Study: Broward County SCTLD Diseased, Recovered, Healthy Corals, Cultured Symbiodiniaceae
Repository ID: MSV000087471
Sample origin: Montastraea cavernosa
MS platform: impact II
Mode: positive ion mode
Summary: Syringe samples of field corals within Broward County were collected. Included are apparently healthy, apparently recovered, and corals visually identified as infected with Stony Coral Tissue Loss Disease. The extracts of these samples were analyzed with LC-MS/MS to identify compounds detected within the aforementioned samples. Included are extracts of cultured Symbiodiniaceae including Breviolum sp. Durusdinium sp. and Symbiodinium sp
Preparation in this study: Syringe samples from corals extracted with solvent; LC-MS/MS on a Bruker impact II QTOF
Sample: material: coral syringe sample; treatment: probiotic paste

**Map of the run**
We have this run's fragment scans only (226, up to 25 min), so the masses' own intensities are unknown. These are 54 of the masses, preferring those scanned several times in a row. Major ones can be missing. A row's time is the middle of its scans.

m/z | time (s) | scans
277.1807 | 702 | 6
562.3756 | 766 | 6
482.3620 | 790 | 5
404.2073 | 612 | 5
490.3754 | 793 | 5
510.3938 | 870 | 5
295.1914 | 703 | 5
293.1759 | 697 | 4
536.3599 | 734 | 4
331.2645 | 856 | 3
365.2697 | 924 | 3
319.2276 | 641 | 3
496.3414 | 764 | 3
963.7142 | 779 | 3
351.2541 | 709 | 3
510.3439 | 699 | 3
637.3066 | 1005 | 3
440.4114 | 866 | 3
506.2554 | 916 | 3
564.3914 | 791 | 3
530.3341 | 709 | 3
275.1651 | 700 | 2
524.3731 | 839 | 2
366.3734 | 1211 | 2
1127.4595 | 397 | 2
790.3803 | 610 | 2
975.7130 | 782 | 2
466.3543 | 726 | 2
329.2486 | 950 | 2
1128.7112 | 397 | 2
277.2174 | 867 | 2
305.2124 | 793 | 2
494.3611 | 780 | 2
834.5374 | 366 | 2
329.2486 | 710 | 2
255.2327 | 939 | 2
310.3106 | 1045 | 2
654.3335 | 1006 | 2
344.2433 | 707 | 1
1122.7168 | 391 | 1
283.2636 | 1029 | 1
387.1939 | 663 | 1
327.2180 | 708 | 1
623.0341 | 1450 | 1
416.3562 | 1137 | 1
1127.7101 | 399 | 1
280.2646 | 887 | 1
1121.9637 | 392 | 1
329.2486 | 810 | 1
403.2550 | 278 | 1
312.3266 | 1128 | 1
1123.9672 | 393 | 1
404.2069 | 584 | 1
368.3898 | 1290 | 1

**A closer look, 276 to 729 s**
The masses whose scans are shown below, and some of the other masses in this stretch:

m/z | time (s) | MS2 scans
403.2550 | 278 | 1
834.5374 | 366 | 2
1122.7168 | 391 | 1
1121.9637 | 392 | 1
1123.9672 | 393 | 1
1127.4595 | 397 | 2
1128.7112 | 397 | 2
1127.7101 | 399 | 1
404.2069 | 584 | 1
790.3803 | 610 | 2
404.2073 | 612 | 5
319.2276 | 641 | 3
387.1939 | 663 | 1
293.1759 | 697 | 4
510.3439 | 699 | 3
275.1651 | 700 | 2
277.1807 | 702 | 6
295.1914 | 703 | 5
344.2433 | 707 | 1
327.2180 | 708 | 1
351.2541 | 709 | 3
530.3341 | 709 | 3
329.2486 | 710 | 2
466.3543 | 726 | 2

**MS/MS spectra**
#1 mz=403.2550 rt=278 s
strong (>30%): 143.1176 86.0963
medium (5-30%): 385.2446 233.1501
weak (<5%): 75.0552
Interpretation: Fragments with one fitting formula: 86.0963 C5H12N+. Possible markers: 86.0963 (leucine or isoleucine immonium). Ranked ion formulas (unconfirmed): C18H35N4O6+, score 0.47. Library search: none.

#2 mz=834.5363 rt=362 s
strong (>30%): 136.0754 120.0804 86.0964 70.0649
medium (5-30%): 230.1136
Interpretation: Fragments with one fitting formula: 86.0964 C5H12N+, 70.0649 C4H8N+. Possible markers: 86.0964 (leucine or isoleucine immonium), 70.0649 (proline immonium). Formula: undetermined. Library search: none.

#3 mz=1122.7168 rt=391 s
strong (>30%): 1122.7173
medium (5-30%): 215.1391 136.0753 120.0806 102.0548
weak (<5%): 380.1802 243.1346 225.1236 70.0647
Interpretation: Fragments with one fitting formula: 120.0806 C8H10N+, 102.0548 C4H8NO2+, 70.0647 C4H8N+. Possible markers: 120.0806 (phenylalanine immonium), 70.0647 (proline immonium). Formula: undetermined. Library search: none.

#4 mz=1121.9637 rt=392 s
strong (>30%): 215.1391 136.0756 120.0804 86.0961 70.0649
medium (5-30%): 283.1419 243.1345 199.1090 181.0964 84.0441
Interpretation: Fragments with one fitting formula: 86.0961 C5H12N+, 84.0441 C4H6NO+, 70.0649 C4H8N+. Possible markers: 86.0961 (leucine or isoleucine immonium), 70.0649 (proline immonium). Formula: undetermined. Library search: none.

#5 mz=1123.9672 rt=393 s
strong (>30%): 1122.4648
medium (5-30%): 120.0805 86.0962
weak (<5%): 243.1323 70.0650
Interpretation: Fragments with one fitting formula: 120.0805 C8H10N+, 86.0962 C5H12N+. Possible markers: 120.0805 (phenylalanine immonium). Formula: undetermined. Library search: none.

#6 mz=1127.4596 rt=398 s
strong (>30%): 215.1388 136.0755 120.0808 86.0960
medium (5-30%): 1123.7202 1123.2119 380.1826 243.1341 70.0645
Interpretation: Tentative composition C52H67N14O11S2+. Estimated probability 0.69.
Peaks:
- 70.0645: C4H8N+
- 86.0960: C5H12N+
- 120.0808: C8H10N+
- 136.0755: C8H10NO+
- 215.1388: C10H19N2O3+
- 243.1341: C11H19N2O4+
Possible structures for C52H66N14O11S2 [M+H]+ (probability):
- NC(=O)CNC(=O)C(CCCN=C(N)N)NC(=O)C1CCCN1C(=O)C1CSSCCC(=O)NC(Cc2ccc(O)cc2)C(=O)NC(Cc2ccccc2)C(=O)NC(Cc2c[nH]c3ccccc23)C(=O)NC(CC(N)=O)C(=O)N1 (21%)
- something else (79%)

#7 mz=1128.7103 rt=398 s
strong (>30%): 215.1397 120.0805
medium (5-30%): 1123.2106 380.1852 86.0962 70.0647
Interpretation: Fragments with one fitting formula: 120.0805 C8H10N+, 86.0962 C5H12N+, 70.0647 C4H8N+. Possible markers: 120.0805 (phenylalanine immonium), 86.0962 (leucine or isoleucine immonium), 70.0647 (proline immonium). Formula: undetermined. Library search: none.

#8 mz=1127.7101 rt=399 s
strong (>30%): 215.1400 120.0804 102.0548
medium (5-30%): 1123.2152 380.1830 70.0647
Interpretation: Fragments with one fitting formula: 120.0804 C8H10N+, 102.0548 C4H8NO2+, 70.0647 C4H8N+. Possible markers: 120.0804 (phenylalanine immonium), 70.0647 (proline immonium). Formula: undetermined. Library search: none.

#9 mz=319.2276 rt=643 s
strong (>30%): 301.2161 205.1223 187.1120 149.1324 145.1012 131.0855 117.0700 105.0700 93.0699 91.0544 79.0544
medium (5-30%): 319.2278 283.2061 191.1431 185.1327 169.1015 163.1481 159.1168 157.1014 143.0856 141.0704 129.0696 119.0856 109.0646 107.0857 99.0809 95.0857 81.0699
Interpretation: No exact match. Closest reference: Carboprostacyclin, CCCCCC(O)C=CC1C(O)CC2CC(=CCCCC(=O)O)CC21 ([M+H-H2O]+ 333.2424), shifted by -14.0157 (-CH2). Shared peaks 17, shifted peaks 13. That gives C20H31O3+. The formula is firmer than the structure.
Peaks:
- 79.0544: C6H7+
- 81.0699: C6H9+
- 91.0544: C7H7+
- 93.0699: C7H9+
- 95.0857: C7H11+
- 105.0700: C8H9+
- 107.0857: C8H11+
- 117.0700: C9H9+
- 119.0856: C9H11+
- 129.0696: C10H9+
- 131.0855: C10H11+
- 143.0856: C11H11+
- 145.1012: C11H13+
- 149.1324: C11H17+
- 157.1014: C12H13+
- 159.1168: C12H15+
- 185.1327: C14H17+
- 205.1223: C13H17O2+
- 283.2061: C20H27O+
- 301.2161: C20H29O2+
- 319.2278: C20H31O3+ precursor

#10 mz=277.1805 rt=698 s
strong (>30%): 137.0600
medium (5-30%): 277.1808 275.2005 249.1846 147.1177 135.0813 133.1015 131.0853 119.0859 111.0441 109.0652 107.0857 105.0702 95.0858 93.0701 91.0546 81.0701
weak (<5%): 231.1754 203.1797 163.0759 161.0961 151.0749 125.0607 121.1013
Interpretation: The ion is C17H25O3+. Estimated probability 1.00.
Peaks:
- 81.0701: C6H9+
- 91.0546: C7H7+
- 93.0701: C7H9+
- 95.0858: C7H11+
- 105.0702: C8H9+
- 107.0857: C8H11+
- 109.0652: C7H9O+
- 111.0441: C6H7O2+
- 119.0859: C9H11+
- 121.1013: C9H13+
- 125.0607: C7H9O2+
- 131.0853: C10H11+
- 133.1015: C10H13+
- 135.0813: C9H11O+
- 137.0600: C8H9O2+
- 147.1177: C11H15+
- 163.0759: C10H11O2+
- 231.1754: C16H23O+
- 249.1846: C16H25O2+
- 277.1808: C17H25O3+ precursor

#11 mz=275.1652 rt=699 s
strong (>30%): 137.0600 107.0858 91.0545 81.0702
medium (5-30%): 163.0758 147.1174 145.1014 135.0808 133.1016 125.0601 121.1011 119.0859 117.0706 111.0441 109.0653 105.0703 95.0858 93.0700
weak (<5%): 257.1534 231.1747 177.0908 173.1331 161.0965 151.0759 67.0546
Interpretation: The ion is C17H23O3+. Estimated probability 1.00.
Peaks:
- 81.0702: C6H9+
- 91.0545: C7H7+
- 93.0700: C7H9+
- 95.0858: C7H11+
- 105.0703: C8H9+
- 107.0858: C8H11+
- 109.0653: C7H9O+
- 111.0441: C6H7O2+
- 117.0706: C9H9+
- 119.0859: C9H11+
- 121.1011: C9H13+
- 125.0601: C7H9O2+
- 133.1016: C10H13+
- 135.0808: C9H11O+
- 137.0600: C8H9O2+
- 145.1014: C11H13+
- 147.1174: C11H15+
- 151.0759: C9H11O2+
- 161.0965: C11H13O+
- 163.0758: C10H11O2+
- 173.1331: C13H17+

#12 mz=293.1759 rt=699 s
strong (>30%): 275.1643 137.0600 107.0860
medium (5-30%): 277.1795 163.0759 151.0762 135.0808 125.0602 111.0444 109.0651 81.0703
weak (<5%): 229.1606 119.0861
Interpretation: The ion is C17H25O4+. Estimated probability 0.99.
Peaks:
- 81.0703: C6H9+
- 107.0860: C8H11+
- 109.0651: C7H9O+
- 111.0444: C6H7O2+
- 119.0861: C9H11+
- 125.0602: C7H9O2+
- 135.0808: C9H11O+
- 137.0600: C8H9O2+
- 151.0762: C9H11O2+
- 163.0759: C10H11O2+
- 275.1643: C17H23O3+
Possible structures for C17H24O4 [M+H]+ (probability):
- Cc1cc(O)cc2c1OC(C)(CCCC(C)C(=O)O)CC2 (19%)
- Cc1cc(O)cc2c1OC(C)(CCC=C(CO)CO)CC2 (3%)
- something else (78%)

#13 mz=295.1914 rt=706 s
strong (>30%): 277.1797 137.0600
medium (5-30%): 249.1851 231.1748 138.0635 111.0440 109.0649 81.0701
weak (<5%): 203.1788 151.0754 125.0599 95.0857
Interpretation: Ion C17H27O4+, likely [M+H]+ of C17H26O4; structure open. Estimated probability 0.97.
Peaks:
- 81.0701: C6H9+
- 109.0649: C7H9O+
- 111.0440: C6H7O2+
- 137.0600: C8H9O2+
- 231.1748: C16H23O+
- 249.1851: C16H25O2+
- 277.1797: C17H25O3+

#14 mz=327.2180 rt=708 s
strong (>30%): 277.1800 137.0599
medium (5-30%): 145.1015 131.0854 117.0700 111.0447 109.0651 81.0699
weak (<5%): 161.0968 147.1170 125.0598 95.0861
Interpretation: The ion is C18H31O5+. Estimated probability 0.98.
Peaks:
- 81.0699: C6H9+
- 95.0861: C7H11+
- 109.0651: C7H9O+
- 111.0447: C6H7O2+
- 117.0700: C9H9+
- 131.0854: C10H11+
- 137.0599: C8H9O2+
- 145.1015: C11H13+
- 147.1170: C11H15+
- 277.1800: C17H25O3+

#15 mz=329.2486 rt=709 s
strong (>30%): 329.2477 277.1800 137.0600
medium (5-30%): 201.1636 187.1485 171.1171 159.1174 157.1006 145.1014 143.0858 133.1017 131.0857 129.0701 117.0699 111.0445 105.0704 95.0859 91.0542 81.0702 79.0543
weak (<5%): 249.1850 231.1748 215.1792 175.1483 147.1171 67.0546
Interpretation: The ion is C22H33O2+. Estimated probability 0.99.
Peaks:
- 67.0546: C5H7+
- 79.0543: C6H7+
- 81.0702: C6H9+
- 91.0542: C7H7+
- 95.0859: C7H11+
- 105.0704: C8H9+
- 111.0445: C6H7O2+
- 117.0699: C9H9+
- 129.0701: C10H9+
- 131.0857: C10H11+
- 133.1017: C10H13+
- 137.0600: C8H9O2+
- 143.0858: C11H11+
- 145.1014: C11H13+
- 147.1171: C11H15+
- 157.1006: C12H13+
- 159.1174: C12H15+
- 171.1171: C13H15+
- 175.1483: C13H19+
- 187.1485: C14H19+
- 201.1636: C15H21+
- 215.1792: C16H23+
- 231.1748: C16H23O+
- 249.1850: C16H25O2+
- 329.2477: C22H33O2+ precursor

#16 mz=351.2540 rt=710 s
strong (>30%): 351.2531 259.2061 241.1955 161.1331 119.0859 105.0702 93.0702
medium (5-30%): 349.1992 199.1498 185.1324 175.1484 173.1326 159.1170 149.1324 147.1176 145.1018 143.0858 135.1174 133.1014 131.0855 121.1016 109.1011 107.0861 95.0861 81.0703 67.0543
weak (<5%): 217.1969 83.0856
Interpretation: The ion is C21H35O4+. Estimated probability 1.00.
Peaks:
- 67.0543: C5H7+
- 81.0703: C6H9+
- 83.0856: C6H11+
- 93.0702: C7H9+
- 95.0861: C7H11+
- 105.0702: C8H9+
- 107.0861: C8H11+
- 109.1011: C8H13+
- 119.0859: C9H11+
- 121.1016: C9H13+
- 131.0855: C10H11+
- 133.1014: C10H13+
- 135.1174: C10H15+
- 143.0858: C11H11+
- 145.1018: C11H13+
- 147.1176: C11H15+
- 149.1324: C11H17+
- 159.1170: C12H15+
- 161.1331: C12H17+
- 173.1326: C13H17+
- 175.1484: C13H19+
- 185.1324: C14H17+
- 241.1955: C18H25+
- 259.2061: C18H27O+
- 351.2531: C21H35O4+ precursor

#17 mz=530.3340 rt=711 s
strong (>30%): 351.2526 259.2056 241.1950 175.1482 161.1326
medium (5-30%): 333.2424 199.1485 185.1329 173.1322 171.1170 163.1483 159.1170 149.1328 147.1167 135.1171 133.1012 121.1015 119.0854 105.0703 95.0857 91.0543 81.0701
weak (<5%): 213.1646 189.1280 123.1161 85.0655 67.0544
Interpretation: Ion C27H48NO9+, likely [M+NH4]+ of C27H44O9; structure open. Estimated probability 0.93.
Peaks:
- 81.0701: C6H9+
- 91.0543: C7H7+
- 95.0857: C7H11+
- 105.0703: C8H9+
- 119.0854: C9H11+
- 121.1015: C9H13+
- 133.1012: C10H13+
- 135.1171: C10H15+
- 147.1167: C11H15+
- 149.1328: C11H17+
- 159.1170: C12H15+
- 161.1326: C12H17+
- 163.1483: C12H19+
- 171.1170: C13H15+
- 173.1322: C13H17+
- 175.1482: C13H19+
- 185.1329: C14H17+
- 199.1485: C15H19+
- 241.1950: C18H25+
- 259.2056: C18H27O+
- 333.2424: C21H33O3+
- 351.2526: C21H35O4+

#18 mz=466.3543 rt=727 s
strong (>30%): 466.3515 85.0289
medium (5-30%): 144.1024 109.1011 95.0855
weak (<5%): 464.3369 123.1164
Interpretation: acylcarnitine; CAR 20:3;O; C27H47NO5; [M+H]+.
Peaks:
- 85.0289: C4H5O2+
- 95.0855: C7H11+
- 109.1011: C8H13+
- 123.1164: C9H15+
- 144.1024: C7H14NO2+
- 466.3515: C27H48NO5+ precursor

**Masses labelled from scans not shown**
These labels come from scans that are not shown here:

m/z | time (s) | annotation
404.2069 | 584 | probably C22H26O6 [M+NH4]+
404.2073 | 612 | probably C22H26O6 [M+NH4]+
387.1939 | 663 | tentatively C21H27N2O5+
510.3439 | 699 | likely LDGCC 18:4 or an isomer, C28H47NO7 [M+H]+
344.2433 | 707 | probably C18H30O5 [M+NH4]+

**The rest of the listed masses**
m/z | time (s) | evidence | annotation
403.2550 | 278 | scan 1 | not assigned
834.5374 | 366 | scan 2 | not assigned
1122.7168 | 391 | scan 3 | not assigned
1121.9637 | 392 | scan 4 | not assigned
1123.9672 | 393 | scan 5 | not assigned
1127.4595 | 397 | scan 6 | tentatively C52H67N14O11S2+
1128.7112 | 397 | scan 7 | not assigned
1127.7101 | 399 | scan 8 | not assigned
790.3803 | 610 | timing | probably [2M+NH4]+ of the molecule that gives 404.2073 (C22H26O6)
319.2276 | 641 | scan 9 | C20H31O3+
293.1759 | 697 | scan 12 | C17H25O4+
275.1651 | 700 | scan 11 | C17H23O3+
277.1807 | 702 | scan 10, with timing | probably [M+H-H2O]+ of the molecule that gives 295.1914 (C17H26O4)
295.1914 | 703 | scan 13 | probably C17H26O4 [M+H]+
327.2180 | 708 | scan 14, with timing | probably [M+H]+ of the molecule that gives 344.2433 (C18H30O5)
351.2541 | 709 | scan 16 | C21H35O4+
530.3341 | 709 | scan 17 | probably C27H44O9 [M+NH4]+
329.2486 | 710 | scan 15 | C22H33O2+
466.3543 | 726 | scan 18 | CAR 20:3;O, C27H47NO5 [M+H]+

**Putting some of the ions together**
- At 612 s, 2 masses probably come from one molecule, C22H26O6: 404.2073 [M+NH4]+ and 790.3803 [2M+NH4]+.
- At 703 s, 2 masses probably come from one molecule, C17H26O4: 295.1914 [M+H]+ and 277.1807 [M+H-H2O]+.
- At 707 s, 2 masses probably come from one molecule, C18H30O5: 344.2433 [M+NH4]+ and 327.2180 [M+H]+.